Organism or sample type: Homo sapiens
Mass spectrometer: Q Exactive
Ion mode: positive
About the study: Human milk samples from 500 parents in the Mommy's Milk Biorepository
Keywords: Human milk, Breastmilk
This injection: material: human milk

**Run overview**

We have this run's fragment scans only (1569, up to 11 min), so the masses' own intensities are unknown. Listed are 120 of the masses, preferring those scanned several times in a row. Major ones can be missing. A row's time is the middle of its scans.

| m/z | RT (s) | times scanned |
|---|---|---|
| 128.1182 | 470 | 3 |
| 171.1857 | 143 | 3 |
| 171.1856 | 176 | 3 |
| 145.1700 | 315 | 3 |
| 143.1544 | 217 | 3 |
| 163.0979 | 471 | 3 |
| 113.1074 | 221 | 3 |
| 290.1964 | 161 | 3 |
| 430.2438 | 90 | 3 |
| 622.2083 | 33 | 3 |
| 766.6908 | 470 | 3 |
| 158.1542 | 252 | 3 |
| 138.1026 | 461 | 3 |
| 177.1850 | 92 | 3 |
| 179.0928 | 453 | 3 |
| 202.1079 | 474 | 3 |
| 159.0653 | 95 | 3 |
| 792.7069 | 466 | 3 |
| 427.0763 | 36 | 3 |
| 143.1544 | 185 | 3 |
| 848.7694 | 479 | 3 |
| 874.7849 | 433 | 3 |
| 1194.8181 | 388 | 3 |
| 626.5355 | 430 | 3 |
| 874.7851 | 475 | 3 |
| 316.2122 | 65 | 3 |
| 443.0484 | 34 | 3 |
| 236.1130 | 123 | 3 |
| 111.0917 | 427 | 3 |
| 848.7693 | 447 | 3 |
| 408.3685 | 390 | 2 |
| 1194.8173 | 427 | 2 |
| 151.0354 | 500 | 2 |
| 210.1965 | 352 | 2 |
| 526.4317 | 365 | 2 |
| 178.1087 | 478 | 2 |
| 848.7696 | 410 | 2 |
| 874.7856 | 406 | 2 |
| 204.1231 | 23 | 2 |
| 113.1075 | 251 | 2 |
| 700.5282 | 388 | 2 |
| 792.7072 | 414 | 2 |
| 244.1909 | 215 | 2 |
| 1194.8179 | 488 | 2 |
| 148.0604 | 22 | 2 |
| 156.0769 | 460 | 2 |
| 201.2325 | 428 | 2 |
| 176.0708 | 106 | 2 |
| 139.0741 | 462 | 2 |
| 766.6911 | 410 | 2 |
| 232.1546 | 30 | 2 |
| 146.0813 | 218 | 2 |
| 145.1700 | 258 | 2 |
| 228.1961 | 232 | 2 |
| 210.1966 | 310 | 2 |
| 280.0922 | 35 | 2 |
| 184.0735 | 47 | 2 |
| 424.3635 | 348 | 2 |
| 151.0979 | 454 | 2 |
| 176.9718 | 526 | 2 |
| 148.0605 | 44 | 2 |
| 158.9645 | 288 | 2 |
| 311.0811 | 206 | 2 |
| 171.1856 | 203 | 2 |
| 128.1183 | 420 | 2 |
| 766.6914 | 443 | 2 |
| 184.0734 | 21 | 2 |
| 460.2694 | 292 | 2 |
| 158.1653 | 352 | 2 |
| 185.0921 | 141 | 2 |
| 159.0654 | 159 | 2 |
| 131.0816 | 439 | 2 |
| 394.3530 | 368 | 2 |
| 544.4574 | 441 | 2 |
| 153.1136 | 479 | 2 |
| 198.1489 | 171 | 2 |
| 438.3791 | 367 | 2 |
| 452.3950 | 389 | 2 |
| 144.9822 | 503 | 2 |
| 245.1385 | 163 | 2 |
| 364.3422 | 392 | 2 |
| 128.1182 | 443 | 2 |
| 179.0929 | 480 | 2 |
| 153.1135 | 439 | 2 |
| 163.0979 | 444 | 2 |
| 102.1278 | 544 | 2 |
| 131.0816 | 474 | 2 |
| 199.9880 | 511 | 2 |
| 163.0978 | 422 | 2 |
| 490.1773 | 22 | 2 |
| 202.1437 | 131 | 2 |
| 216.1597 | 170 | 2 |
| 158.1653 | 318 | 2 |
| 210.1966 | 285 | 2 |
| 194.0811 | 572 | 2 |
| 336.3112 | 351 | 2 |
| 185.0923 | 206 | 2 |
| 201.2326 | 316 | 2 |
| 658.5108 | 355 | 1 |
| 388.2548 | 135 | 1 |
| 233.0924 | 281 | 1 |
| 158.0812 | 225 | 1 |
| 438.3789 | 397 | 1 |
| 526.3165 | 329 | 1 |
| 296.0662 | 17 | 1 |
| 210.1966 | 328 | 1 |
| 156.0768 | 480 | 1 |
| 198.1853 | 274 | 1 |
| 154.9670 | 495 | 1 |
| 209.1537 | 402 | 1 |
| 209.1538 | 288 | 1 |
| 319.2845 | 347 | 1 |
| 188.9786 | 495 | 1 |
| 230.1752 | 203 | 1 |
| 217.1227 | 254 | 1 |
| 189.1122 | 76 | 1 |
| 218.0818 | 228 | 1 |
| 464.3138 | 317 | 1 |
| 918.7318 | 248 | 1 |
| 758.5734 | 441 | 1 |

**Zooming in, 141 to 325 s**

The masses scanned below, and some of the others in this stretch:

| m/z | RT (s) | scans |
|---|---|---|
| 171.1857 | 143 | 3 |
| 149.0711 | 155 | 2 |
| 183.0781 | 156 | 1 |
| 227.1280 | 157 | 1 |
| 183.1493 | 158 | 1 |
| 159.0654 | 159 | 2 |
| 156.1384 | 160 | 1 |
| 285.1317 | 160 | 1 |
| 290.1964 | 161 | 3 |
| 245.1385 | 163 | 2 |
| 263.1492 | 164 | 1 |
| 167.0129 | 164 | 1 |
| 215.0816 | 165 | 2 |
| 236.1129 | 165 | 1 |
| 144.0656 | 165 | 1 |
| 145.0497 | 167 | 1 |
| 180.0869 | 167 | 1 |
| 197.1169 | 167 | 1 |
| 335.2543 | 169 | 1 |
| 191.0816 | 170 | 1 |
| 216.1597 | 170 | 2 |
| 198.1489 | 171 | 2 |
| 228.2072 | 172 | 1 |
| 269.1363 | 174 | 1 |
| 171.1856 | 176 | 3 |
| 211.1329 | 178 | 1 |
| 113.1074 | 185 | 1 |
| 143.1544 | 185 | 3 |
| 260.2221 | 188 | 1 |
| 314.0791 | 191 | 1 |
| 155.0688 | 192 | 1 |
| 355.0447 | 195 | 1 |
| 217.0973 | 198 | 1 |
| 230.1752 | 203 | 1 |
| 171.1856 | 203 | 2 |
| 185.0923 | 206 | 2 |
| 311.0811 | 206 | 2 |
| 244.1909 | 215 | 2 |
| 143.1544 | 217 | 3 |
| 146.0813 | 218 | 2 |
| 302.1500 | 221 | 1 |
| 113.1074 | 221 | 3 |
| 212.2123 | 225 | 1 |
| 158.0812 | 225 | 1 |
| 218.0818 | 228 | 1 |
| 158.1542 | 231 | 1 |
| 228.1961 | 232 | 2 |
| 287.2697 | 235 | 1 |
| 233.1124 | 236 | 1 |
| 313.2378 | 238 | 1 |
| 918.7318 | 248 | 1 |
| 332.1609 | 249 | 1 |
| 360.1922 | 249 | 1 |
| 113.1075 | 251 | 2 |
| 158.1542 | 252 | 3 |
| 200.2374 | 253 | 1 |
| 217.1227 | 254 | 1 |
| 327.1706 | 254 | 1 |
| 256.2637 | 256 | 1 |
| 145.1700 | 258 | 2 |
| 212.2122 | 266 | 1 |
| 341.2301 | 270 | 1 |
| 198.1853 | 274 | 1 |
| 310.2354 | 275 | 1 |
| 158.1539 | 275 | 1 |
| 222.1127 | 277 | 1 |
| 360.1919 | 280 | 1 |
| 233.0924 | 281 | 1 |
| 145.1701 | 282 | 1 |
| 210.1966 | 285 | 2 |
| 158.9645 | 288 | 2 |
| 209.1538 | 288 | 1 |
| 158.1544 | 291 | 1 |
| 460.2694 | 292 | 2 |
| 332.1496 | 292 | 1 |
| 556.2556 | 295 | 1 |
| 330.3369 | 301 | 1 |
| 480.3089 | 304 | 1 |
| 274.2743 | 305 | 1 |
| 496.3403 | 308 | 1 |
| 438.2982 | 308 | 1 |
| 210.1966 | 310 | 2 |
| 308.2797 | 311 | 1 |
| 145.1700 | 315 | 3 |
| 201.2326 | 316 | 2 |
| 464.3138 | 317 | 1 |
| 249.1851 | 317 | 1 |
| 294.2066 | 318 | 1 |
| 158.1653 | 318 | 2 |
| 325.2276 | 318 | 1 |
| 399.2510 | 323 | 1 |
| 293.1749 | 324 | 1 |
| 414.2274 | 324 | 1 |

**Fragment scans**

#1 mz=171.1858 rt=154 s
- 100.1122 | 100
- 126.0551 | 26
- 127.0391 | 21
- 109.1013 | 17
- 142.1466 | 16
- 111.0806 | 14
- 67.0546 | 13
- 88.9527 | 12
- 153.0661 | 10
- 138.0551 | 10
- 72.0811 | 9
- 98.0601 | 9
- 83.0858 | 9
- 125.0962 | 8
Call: C10H23N2+; most likely C10H22N2 as [M+H]+. No structure assigned.
Peaks:
  67.0546 C5H7+
  72.0811 C4H10N+ loss of C6H13N
  83.0858 C6H11+ loss of C4H12N2
  100.1122 C6H14N+ loss of C4H9N

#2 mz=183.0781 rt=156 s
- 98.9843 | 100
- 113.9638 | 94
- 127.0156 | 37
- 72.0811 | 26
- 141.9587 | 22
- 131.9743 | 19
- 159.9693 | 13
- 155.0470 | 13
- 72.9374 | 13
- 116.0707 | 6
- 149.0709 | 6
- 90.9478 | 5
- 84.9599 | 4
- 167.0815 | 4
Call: The ion is C6H16O4P+. A better scan would help confirm this. Some main peaks are unassigned, so the spectrum may be mixed.

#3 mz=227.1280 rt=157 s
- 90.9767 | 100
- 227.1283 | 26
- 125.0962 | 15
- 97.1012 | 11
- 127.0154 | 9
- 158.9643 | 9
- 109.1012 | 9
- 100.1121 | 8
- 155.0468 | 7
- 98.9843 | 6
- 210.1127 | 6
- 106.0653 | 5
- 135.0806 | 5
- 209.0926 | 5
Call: Best ion formula, uncertain: C12H19O4+. Some main peaks are unassigned, so the spectrum may be mixed.

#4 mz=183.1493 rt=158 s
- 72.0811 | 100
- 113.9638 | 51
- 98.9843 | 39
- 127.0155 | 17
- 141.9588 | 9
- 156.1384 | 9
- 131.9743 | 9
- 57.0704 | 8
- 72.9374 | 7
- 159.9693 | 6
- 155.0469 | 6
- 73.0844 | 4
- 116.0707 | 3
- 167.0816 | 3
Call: C10H19N2O+; most likely C10H18N2O as [M+H]+. No structure assigned. Some main peaks are unassigned, so the spectrum may be mixed.

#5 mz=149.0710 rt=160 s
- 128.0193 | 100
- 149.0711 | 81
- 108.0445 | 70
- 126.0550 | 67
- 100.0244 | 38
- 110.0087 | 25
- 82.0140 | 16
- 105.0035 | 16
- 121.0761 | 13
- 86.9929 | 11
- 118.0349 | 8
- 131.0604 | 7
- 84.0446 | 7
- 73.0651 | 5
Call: Best ion formula, uncertain: C8H9N2O+. A better scan would help confirm this. Some main peaks are unassigned, so the spectrum may be mixed.

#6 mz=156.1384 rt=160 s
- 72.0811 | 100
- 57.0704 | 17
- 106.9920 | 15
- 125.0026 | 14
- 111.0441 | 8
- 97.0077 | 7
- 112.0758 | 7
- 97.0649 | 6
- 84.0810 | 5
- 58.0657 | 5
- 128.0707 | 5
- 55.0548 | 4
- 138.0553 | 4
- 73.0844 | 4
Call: C9H18NO+; most likely C9H17NO as [M+H]+. No structure assigned.
Peaks:
  55.0548 C4H7+ loss of C5H11NO
  57.0704 C4H9+ loss of C5H9NO
  58.0657 C3H8N+ loss of C6H10O
  72.0811 C4H10N+ loss of C5H8O
  84.0810 C5H10N+ loss of C4H8O
  97.0649 C6H9O+ loss of C3H9N
  112.0758 C6H10NO+ loss of C3H8

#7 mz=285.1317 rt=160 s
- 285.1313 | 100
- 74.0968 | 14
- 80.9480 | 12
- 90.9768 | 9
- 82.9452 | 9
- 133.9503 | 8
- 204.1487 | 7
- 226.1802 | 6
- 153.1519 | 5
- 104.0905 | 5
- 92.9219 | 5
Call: Best ion formula, uncertain: C12H22NaO6+. Another ion of the same compound would help confirm this.

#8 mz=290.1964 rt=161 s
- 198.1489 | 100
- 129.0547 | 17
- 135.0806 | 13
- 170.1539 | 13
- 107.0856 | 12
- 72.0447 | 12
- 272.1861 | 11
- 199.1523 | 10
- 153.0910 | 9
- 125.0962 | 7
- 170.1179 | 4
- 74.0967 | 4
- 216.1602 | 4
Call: C14H28NO5+; most likely C14H27NO5 as [M+H]+. No structure assigned. Class: Fatty Acyls.
Peaks:
  72.0447 C3H6NO+
  74.0967 C4H12N+
  107.0856 C8H11+
  125.0962 C8H13O+ loss of C6H15NO4
  129.0547 C6H9O3+ loss of C8H19NO2
  135.0806 C9H11O+
  153.0910 C9H13O2+
  170.1179 C9H16NO2+ loss of C5H12O3
  170.1539 C10H20NO+ loss of C4H8O4
  198.1489 C11H20NO2+ loss of C3H8O3
  272.1861 C14H26NO4+ loss of H2O
Structure candidates for C14H27NO5 [M+H]+, most likely first:
  CN(C)C(=O)CCCCCCCC(=O)OCC(O)CO (in silico) (0.12)
  other (0.88)

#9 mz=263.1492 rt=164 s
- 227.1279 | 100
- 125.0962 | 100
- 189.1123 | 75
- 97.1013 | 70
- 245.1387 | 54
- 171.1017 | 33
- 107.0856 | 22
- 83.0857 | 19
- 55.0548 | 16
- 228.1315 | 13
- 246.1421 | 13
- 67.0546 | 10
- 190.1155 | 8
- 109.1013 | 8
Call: Level 3: C12H22O6 | [M+H]+ | MG 9:1;O2 or isomer.
Peaks:
  55.0548 C4H7+
  67.0546 C5H7+ loss of C7H16O6
  83.0857 C6H11+ loss of C6H12O6
  97.1013 C7H13+ loss of C5H10O6
  107.0856 C8H11+
  109.1013 C8H13+ loss of C4H10O6
  125.0962 C8H13O+ loss of C4H10O5
  171.1017 C9H15O3+ loss of C3H8O3
  189.1123 C9H17O4+ loss of C3H6O2
  227.1279 C12H19O4+ loss of 2 H2O
  245.1387 C12H21O5+ loss of H2O

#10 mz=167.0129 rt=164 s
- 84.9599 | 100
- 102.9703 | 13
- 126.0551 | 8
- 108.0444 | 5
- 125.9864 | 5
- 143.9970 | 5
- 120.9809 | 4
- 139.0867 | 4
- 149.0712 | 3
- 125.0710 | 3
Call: Likely calcium adduct ion: CaC5H7N2O2+.

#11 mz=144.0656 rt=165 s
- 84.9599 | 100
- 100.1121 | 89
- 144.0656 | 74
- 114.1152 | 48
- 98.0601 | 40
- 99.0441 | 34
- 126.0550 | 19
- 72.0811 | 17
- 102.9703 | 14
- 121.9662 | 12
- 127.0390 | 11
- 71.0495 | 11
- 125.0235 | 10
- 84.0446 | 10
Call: The ion is C6H10NO3+. Some main peaks are unassigned, so the spectrum may be mixed.

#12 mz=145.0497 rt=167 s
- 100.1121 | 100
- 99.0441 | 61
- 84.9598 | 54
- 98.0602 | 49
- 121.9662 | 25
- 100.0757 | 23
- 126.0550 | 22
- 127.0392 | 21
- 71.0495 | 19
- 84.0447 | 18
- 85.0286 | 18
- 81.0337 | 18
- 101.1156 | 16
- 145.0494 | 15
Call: The ion is C6H9O4+. Some main peaks are unassigned, so the spectrum may be mixed.

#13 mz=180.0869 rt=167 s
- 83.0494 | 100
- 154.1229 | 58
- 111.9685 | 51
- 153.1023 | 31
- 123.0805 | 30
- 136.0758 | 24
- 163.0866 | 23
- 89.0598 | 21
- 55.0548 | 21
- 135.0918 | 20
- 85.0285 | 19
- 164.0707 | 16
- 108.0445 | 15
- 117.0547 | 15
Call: Best ion formula, uncertain: C6H14NO5+.

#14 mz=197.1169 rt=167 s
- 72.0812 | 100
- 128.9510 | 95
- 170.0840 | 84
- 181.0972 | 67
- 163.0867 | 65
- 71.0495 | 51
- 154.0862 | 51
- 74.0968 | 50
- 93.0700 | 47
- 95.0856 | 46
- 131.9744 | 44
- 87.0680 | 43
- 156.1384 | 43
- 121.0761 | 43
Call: Best ion formula, uncertain: C11H17O3+. A better scan would help confirm this. Some main peaks are unassigned, so the spectrum may be mixed.

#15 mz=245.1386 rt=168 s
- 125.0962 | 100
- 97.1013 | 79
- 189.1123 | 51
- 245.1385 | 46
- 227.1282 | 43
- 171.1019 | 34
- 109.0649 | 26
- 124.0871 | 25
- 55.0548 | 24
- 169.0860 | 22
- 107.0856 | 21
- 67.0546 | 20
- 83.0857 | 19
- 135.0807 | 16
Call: Elutes with scan 9, and the two masses fit one molecule, C12H22O6, as [M+H]+ there and [M+H-H2O]+ here. That would make the ion C12H21O5+.
Peaks:
  55.0548 C4H7+ loss of C8H14O5
  67.0546 C5H7+ loss of C7H14O5
  83.0857 C6H11+ loss of C6H10O5
  97.1013 C7H13+ loss of C5H8O5
  107.0856 C8H11+ loss of C4H10O5
  109.0649 C7H9O+ loss of C5H12O4
  125.0962 C8H13O+ loss of C4H8O4
  135.0807 C9H11O+
  169.0860 C9H13O3+ loss of C3H8O2
  171.1019 C9H15O3+ loss of C3H6O2
  189.1123 C9H17O4+ loss of C3H4O
  227.1282 C12H19O4+ loss of H2O
  245.1385 C12H21O5+ (precursor)

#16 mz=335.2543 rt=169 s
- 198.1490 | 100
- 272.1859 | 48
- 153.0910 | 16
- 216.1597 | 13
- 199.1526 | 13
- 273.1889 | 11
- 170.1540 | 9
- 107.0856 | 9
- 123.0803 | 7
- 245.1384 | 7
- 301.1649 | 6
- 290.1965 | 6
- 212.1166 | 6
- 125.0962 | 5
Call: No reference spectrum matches. No formula scored well. By mass alone: 170.1540 C10H20NO+, 123.0803 C8H11O+, 107.0856 C8H11+.

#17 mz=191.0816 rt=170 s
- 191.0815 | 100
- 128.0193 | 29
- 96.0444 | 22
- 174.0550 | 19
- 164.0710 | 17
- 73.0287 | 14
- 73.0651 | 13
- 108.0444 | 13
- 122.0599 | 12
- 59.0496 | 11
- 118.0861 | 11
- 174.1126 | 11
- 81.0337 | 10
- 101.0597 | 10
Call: Best ion formula, uncertain: C10H11N2O2+.
Peaks:
  59.0496 C3H7O+ loss of C7H4N2O
  73.0287 C3H5O2+ loss of C7H6N2
  81.0337 C5H5O+ loss of C5H6N2O
  96.0444 C5H6NO+ loss of C5H5NO
  108.0444 C6H6NO+ loss of C4H5NO
  122.0599 C7H8NO+ loss of C3H3NO
  164.0710 C9H10NO2+ loss of HCN
  174.0550 C10H8NO2+ loss of NH3
  191.0815 C10H11N2O2+ (precursor)

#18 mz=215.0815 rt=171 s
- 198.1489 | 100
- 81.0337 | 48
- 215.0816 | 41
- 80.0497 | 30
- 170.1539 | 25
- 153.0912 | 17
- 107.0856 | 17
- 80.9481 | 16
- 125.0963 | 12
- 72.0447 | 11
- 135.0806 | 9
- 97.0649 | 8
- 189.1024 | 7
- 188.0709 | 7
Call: The ion is C12H11N2O2+. A better scan would help confirm this. Some main peaks are unassigned, so the spectrum may be mixed.

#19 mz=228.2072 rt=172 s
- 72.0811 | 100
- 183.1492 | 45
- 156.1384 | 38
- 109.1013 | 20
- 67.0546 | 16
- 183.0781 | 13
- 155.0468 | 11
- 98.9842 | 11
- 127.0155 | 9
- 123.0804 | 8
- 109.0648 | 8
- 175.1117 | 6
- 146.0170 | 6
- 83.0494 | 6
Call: The ion is C12H26N3O+. A better scan would help confirm this.
Peaks:
  67.0546 C5H7+ loss of C7H19N3O
  72.0811 C4H10N+ loss of C8H16N2O
  83.0494 C5H7O+ loss of C7H19N3
  109.0648 C7H9O+
  109.1013 C8H13+ loss of C4H13N3O
  123.0804 C8H11O+
  156.1384 C9H18NO+ loss of C3H8N2
  183.1492 C10H19N2O+ loss of C2H7N

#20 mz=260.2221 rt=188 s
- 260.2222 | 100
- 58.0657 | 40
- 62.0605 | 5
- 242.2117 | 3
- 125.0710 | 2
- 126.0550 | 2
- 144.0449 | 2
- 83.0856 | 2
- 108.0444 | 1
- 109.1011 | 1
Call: C14H30NO3+; most likely C14H29NO3 as [M+H]+. No structure assigned.
Peaks:
  58.0657 C3H8N+
  62.0605 C2H8NO+ loss of C12H22O2
  83.0856 C6H11+ loss of C8H19NO3
  242.2117 C14H28NO2+ loss of H2O
  260.2222 C14H30NO3+ (precursor)

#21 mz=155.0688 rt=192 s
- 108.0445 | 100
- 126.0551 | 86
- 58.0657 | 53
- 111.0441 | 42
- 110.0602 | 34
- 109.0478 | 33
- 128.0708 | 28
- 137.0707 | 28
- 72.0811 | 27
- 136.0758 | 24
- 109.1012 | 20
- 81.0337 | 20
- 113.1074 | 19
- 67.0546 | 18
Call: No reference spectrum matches. No formula scored well. By mass alone: 126.0551 C6H8NO2+, 111.0441 C6H7O2+, 110.0602 C6H8NO+, 108.0445 C6H6NO+, 81.0337 C5H5O+, 67.0546 C5H7+.

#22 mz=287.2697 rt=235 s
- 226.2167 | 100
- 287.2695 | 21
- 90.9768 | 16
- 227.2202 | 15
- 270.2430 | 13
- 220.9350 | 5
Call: C16H35N2O2+; most likely C16H34N2O2 as [M+H]+. No structure assigned.
Peaks:
  226.2167 C14H28NO+ loss of C2H7NO
  270.2430 C16H32NO2+ loss of NH3
  287.2695 C16H35N2O2+ (precursor)
Structure candidates for C16H34N2O2 [M+H]+, most likely first:
  N-[2-(2-hydroxyethylamino)ethyl]dodecanamide, CCCCCCCCCCCC(=O)NCCNCCO (0.47)
  N-(2-aminoethyl)-N-(2-hydroxyethyl)dodecanamide, CCCCCCCCCCCC(=O)N(CCN)CCO (0.05)
  other (0.48)

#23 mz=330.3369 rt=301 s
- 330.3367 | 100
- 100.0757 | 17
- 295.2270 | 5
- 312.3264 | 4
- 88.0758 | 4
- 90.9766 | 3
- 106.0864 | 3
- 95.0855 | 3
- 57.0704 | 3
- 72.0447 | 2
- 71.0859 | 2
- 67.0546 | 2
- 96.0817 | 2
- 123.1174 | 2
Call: The ion is C20H44NO2+.
Peaks:
  57.0704 C4H9+
  67.0546 C5H7+
  71.0859 C5H11+
  95.0855 C7H11+
  123.1174 C9H15+
  312.3264 C20H42NO+ loss of H2O
  330.3367 C20H44NO2+ (precursor)

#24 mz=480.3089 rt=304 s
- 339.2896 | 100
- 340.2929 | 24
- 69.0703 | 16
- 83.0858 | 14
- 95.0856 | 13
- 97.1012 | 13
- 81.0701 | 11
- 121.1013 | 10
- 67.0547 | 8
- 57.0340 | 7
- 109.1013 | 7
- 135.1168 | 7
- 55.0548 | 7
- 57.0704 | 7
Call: Level 3: LPE 18:1 | C23H46NO7P | [M+H]+.
Peaks:
  55.0548 C4H7+
  57.0340 C3H5O+
  57.0704 C4H9+
  67.0547 C5H7+
  69.0703 C5H9+
  81.0701 C6H9+
  83.0858 C6H11+
  95.0856 C7H11+
  97.1012 C7H13+
  109.1013 C8H13+
  121.1013 C9H13+
  135.1168 C10H15+
  339.2896 C21H39O3+ loss of C2H8NO4P

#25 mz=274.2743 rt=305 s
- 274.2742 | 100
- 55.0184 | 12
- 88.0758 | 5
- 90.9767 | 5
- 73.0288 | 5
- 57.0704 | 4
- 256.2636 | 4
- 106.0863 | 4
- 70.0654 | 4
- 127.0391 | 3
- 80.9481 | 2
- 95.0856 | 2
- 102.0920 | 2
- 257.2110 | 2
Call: The ion is C16H36NO2+. Class: Fatty Acyls.
Peaks:
  55.0184 C3H3O+
  57.0704 C4H9+
  73.0288 C3H5O2+
  95.0856 C7H11+
  256.2636 C16H34NO+ loss of H2O
  274.2742 C16H36NO2+ (precursor)

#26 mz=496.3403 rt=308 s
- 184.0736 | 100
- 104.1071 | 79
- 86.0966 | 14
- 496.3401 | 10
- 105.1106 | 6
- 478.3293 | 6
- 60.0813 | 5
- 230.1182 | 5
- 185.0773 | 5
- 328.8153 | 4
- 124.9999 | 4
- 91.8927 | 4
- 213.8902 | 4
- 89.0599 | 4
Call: Level 3: LPC 16:0 | C24H50NO7P | [M+H]+.
Peaks:
  60.0813 C3H10N+
  86.0966 C5H12N+
  104.1071 C5H14NO+
  184.0736 C5H15NO4P+
  230.1182 C14H16NO2+
  478.3293 C24H49NO6P+ loss of H2O
  496.3401 C24H51NO7P+ (precursor)

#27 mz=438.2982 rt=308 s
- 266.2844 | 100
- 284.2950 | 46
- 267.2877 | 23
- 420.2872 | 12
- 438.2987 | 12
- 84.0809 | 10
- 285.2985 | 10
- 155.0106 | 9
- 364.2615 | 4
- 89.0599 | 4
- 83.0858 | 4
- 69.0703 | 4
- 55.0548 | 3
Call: Level 3: C21H44NO6P | [M+H]+ | LPE O-16:1 or isomer. The chain is known only by its carbons and double bonds. (ether lysophosphatidylethanolamine).
Peaks:
  83.0858 C6H11+
  84.0809 C5H10N+
  155.0106 C3H8O5P+
  266.2844 C18H36N+ loss of C3H9O6P
  284.2950 C18H38NO+ loss of C3H7O5P
  364.2615 C18H39NO4P+ loss of C3H6O2
  420.2872 C21H43NO5P+ loss of H2O
  438.2987 C21H45NO6P+ (precursor)

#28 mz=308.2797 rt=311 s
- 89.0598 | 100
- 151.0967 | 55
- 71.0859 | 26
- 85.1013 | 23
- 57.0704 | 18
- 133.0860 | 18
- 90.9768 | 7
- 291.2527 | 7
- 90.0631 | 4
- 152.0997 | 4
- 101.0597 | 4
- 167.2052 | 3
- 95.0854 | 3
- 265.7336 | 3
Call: C16H38NO4+; most likely C16H34O4 as [M+NH4]+. No structure assigned.
Peaks:
  57.0704 C4H9+
  71.0859 C5H11+
  85.1013 C6H13+
  151.0967 C6H15O4+ loss of C10H23N
  291.2527 C16H35O4+ loss of NH3
Structure candidates for C16H34O4 [M+NH4]+, most likely first:
  2-[2-(2-decoxyethoxy)ethoxy]ethanol, CCCCCCCCCCOCCOCCOCCO (0.49)
  2-[2-[2-(8-methylnonoxy)ethoxy]ethoxy]ethanol, CC(C)CCCCCCCOCCOCCOCCO (0.14)
  2-[2-[2-(3-methylnonoxy)ethoxy]ethoxy]ethanol, CCCCCCC(C)CCOCCOCCOCCO (0.06)
  2-[2-[2-(7-methylnonoxy)ethoxy]ethoxy]ethanol, CCC(C)CCCCCCOCCOCCOCCO (0.04)
  other (0.27)

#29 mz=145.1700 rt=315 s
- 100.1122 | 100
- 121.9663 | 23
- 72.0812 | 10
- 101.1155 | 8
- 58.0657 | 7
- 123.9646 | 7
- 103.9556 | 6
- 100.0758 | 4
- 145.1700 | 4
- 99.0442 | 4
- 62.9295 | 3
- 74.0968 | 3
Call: C8H21N2+; most likely C8H20N2 as [M+H]+. No structure assigned. Class: Organonitrogen compounds.
Peaks:
  58.0657 C3H8N+ loss of C5H13N
  72.0812 C4H10N+ loss of C4H11N
  100.1122 C6H14N+ loss of C2H7N
  145.1700 C8H21N2+ (precursor)
Structure candidates for C8H20N2 [M+H]+, most likely first:
  N,N'-diethylbutane-1,4-diamine, CCNCCCCNCC (0.32)
  other (0.68)

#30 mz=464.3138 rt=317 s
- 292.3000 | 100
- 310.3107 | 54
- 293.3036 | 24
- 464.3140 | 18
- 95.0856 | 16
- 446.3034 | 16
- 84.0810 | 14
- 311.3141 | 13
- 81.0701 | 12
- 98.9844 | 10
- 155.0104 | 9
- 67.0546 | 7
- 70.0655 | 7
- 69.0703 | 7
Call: C23H47NO6P+; most likely C23H46NO6P as [M+H]+. No structure assigned.
Peaks:
  67.0546 C5H7+
  69.0703 C5H9+
  70.0655 C4H8N+
  81.0701 C6H9+
  84.0810 C5H10N+
  95.0856 C7H11+
  98.9844 H4O4P+
  155.0104 C3H8O5P+
  292.3000 C20H38N+ loss of C3H9O6P
  310.3107 C20H40NO+ loss of C3H7O5P
  446.3034 C23H45NO5P+ loss of H2O
  464.3140 C23H47NO6P+ (precursor)
Structure candidates for C23H46NO6P [M+H]+, most likely first:
  CCCCCC=CCC=CCCCCCCCCNCCOP(=O)(O)OCC(O)CO (in silico) (0.13)
  other (0.87)

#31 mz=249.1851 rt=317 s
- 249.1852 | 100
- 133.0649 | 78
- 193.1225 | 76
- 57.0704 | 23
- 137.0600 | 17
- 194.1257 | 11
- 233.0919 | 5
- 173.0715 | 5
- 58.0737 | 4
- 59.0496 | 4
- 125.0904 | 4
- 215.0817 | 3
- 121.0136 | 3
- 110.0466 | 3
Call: C16H25O2+; most likely C16H24O2 as [M+H]+. No structure assigned.
Peaks:
  57.0704 C4H9+ loss of C12H16O2
  59.0496 C3H7O+ loss of C13H18O
  133.0649 C9H9O+ loss of C7H16O
  137.0600 C8H9O2+ loss of C8H16
  193.1225 C12H17O2+ loss of C4H8
  249.1852 C16H25O2+ (precursor)
Structure candidates for C16H24O2 [M+H]+, most likely first:
  3',5'-Bis(tert-butyl)-4'-hydroxyacetophenone, CC(=O)c1cc(C(C)(C)C)c(O)c(C(C)(C)C)c1 (0.42)
  1-(3,5-dibutyl-4-hydroxyphenyl)ethanone, CCCCc1cc(C(C)=O)cc(CCCC)c1O (0.03)
  other (0.55)

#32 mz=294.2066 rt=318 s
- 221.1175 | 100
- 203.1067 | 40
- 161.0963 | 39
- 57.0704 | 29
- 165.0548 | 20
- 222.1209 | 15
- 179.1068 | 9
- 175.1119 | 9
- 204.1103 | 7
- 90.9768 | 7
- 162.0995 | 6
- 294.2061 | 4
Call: The ion is C17H28NO3+. Class: Benzene and substituted derivatives.
Peaks:
  57.0704 C4H9+
  161.0963 C11H13O+ loss of C6H15NO2
  165.0548 C9H9O3+ loss of C8H19N
  175.1119 C12H15O+ loss of C5H13NO2
  179.1068 C11H15O2+ loss of C6H13NO
  221.1175 C13H17O3+ loss of C4H11N
  294.2061 C17H28NO3+ (precursor)

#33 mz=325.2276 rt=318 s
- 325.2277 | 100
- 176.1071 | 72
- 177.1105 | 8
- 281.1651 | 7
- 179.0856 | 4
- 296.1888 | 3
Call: The ion is C21H29N2O+.
Peaks:
  176.1071 C11H14NO+ loss of C10H15N
  179.0856 C14H11+ loss of C7H18N2O
  281.1651 C18H21N2O+ loss of C3H8
  325.2277 C21H29N2O+ (precursor)

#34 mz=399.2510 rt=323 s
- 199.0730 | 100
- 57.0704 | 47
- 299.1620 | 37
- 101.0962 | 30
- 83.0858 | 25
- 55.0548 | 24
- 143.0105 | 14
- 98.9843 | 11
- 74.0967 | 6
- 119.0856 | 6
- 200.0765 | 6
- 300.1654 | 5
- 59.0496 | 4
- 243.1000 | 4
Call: [M+H]+ of C18H39O7P: Tri(butoxyethyl)phosphate, CCCCOCCOP(=O)(OCCOCCCC)OCCOCCCC. Class: Organic phosphoric acids and derivatives.
Peaks:
  55.0548 C4H7+
  57.0704 C4H9+
  83.0858 C6H11+
  98.9843 H4O4P+
  101.0962 C6H13O+
  119.0856 C9H11+
  143.0105 C2H8O5P+
  199.0730 C6H16O5P+
  299.1620 C12H28O6P+ loss of C6H12O
Structure candidates for C18H39O7P [M+H]+, most likely first:
  Tri(butoxyethyl)phosphate, CCCCOCCOP(=O)(OCCOCCCC)OCCOCCCC (0.96)
  other (0.04)

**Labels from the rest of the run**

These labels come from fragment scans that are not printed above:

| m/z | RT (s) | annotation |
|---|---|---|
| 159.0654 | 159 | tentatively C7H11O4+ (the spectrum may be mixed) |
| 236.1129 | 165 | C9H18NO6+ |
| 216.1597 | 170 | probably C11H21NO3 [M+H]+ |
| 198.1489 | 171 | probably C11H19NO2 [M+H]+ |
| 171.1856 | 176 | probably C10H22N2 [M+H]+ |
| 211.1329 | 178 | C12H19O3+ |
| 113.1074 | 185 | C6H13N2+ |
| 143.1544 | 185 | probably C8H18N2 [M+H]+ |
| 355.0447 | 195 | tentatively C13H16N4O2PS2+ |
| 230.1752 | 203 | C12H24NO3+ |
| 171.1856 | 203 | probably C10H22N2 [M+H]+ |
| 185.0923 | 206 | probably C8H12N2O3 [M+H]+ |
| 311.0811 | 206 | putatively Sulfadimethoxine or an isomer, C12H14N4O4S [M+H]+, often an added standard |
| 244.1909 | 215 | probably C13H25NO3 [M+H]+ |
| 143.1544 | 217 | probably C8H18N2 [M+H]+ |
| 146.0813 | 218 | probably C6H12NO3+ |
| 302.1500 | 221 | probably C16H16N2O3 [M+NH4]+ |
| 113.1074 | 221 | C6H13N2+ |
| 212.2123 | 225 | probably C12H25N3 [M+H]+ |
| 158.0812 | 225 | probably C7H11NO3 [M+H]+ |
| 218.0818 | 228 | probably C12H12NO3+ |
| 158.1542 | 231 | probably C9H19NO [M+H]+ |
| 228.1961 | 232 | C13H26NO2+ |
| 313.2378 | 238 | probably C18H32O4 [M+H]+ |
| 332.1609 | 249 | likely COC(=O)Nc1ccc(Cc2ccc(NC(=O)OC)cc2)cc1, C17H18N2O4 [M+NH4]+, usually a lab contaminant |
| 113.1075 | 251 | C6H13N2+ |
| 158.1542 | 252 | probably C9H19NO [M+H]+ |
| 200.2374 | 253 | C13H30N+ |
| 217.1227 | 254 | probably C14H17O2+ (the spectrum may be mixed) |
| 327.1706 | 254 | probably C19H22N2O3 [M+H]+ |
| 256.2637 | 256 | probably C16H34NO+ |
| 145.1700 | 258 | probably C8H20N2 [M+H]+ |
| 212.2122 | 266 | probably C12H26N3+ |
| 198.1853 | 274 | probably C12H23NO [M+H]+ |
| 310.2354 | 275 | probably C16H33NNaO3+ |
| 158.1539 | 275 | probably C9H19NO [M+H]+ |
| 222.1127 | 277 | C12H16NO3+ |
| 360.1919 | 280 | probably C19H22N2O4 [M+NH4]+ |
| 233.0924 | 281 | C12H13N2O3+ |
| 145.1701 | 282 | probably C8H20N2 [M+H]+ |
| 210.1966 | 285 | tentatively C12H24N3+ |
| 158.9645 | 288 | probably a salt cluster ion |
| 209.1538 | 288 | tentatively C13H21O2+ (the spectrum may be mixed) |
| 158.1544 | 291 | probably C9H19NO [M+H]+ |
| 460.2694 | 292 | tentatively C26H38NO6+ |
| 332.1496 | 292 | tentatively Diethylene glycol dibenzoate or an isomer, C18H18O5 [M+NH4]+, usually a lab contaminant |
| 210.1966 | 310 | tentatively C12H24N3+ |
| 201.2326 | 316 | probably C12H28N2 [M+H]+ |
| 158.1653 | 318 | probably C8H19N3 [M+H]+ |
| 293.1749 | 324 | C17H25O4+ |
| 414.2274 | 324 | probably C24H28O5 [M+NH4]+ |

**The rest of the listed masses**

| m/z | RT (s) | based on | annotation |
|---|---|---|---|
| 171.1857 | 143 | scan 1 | probably C10H22N2 [M+H]+ |
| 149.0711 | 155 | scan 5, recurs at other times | tentatively C8H9N2O+ (the spectrum may be mixed) (perhaps background, or a peak's tail) |
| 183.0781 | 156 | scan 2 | probably C6H16O4P+ (the spectrum may be mixed) |
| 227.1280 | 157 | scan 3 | tentatively C12H19O4+ (the spectrum may be mixed) |
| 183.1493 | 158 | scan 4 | probably C10H18N2O [M+H]+ (the spectrum may be mixed) |
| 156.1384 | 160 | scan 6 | probably C9H17NO [M+H]+ |
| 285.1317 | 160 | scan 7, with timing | probably [M+Na]+ of the molecule that gives 263.1492 (tentatively MG 9:1;O2 or an isomer) |
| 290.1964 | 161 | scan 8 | probably C14H27NO5 [M+H]+ |
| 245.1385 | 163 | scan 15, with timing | probably [M+H-H2O]+ of the molecule that gives 263.1492 (tentatively MG 9:1;O2 or an isomer) |
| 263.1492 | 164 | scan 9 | tentatively MG 9:1;O2 or an isomer, C12H22O6 [M+H]+ |
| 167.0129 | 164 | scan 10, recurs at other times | probably a calcium adduct ion (perhaps background, or a peak's tail) |
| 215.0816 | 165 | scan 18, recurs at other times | probably C12H11N2O2+ (the spectrum may be mixed) (perhaps background, or a peak's tail) |
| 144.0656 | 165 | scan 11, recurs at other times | probably C6H10NO3+ (the spectrum may be mixed) (perhaps background, or a peak's tail) |
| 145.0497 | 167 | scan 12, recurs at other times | probably C6H9O4+ (the spectrum may be mixed) (perhaps background, or a peak's tail) |
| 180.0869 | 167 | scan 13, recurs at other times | tentatively C6H14NO5+ (perhaps background, or a peak's tail) |
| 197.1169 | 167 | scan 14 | tentatively C11H17O3+ (the spectrum may be mixed) |
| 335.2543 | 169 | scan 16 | unassigned |
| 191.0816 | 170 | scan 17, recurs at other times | tentatively C10H11N2O2+ (perhaps background, or a peak's tail) |
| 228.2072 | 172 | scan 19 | probably C12H26N3O+ |
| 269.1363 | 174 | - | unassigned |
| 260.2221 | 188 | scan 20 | probably C14H29NO3 [M+H]+ |
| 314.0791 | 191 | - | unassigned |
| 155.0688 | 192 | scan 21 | unassigned |
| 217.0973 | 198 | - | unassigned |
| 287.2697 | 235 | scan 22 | probably C16H34N2O2 [M+H]+ |
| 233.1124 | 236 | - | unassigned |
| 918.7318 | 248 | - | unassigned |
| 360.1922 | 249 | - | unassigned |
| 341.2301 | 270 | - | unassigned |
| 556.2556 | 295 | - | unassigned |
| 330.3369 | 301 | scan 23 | C20H44NO2+ |
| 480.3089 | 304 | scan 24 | LPE 18:1, C23H46NO7P [M+H]+ |
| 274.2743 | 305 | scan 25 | C16H36NO2+ |
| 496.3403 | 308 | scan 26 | LPC 16:0, C24H50NO7P [M+H]+ |
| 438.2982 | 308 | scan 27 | tentatively LPE O-16:1 or an isomer, C21H44NO6P [M+H]+ |
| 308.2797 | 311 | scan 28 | probably C16H34O4 [M+NH4]+ |
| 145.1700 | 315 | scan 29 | probably C8H20N2 [M+H]+ |
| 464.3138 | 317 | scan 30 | probably C23H46NO6P [M+H]+ |
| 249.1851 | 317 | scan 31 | probably C16H24O2 [M+H]+ |
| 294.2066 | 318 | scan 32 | C17H28NO3+ |
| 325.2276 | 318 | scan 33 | C21H29N2O+ |
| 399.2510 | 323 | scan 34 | Tri(butoxyethyl)phosphate, C18H39O7P [M+H]+, usually a lab contaminant |

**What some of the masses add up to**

- At 164 s, 3 masses probably come from one molecule, tentatively MG 9:1;O2 or an isomer (C12H22O6): 263.1492 [M+H]+, 285.1317 [M+Na]+ and 245.1385 [M+H-H2O]+.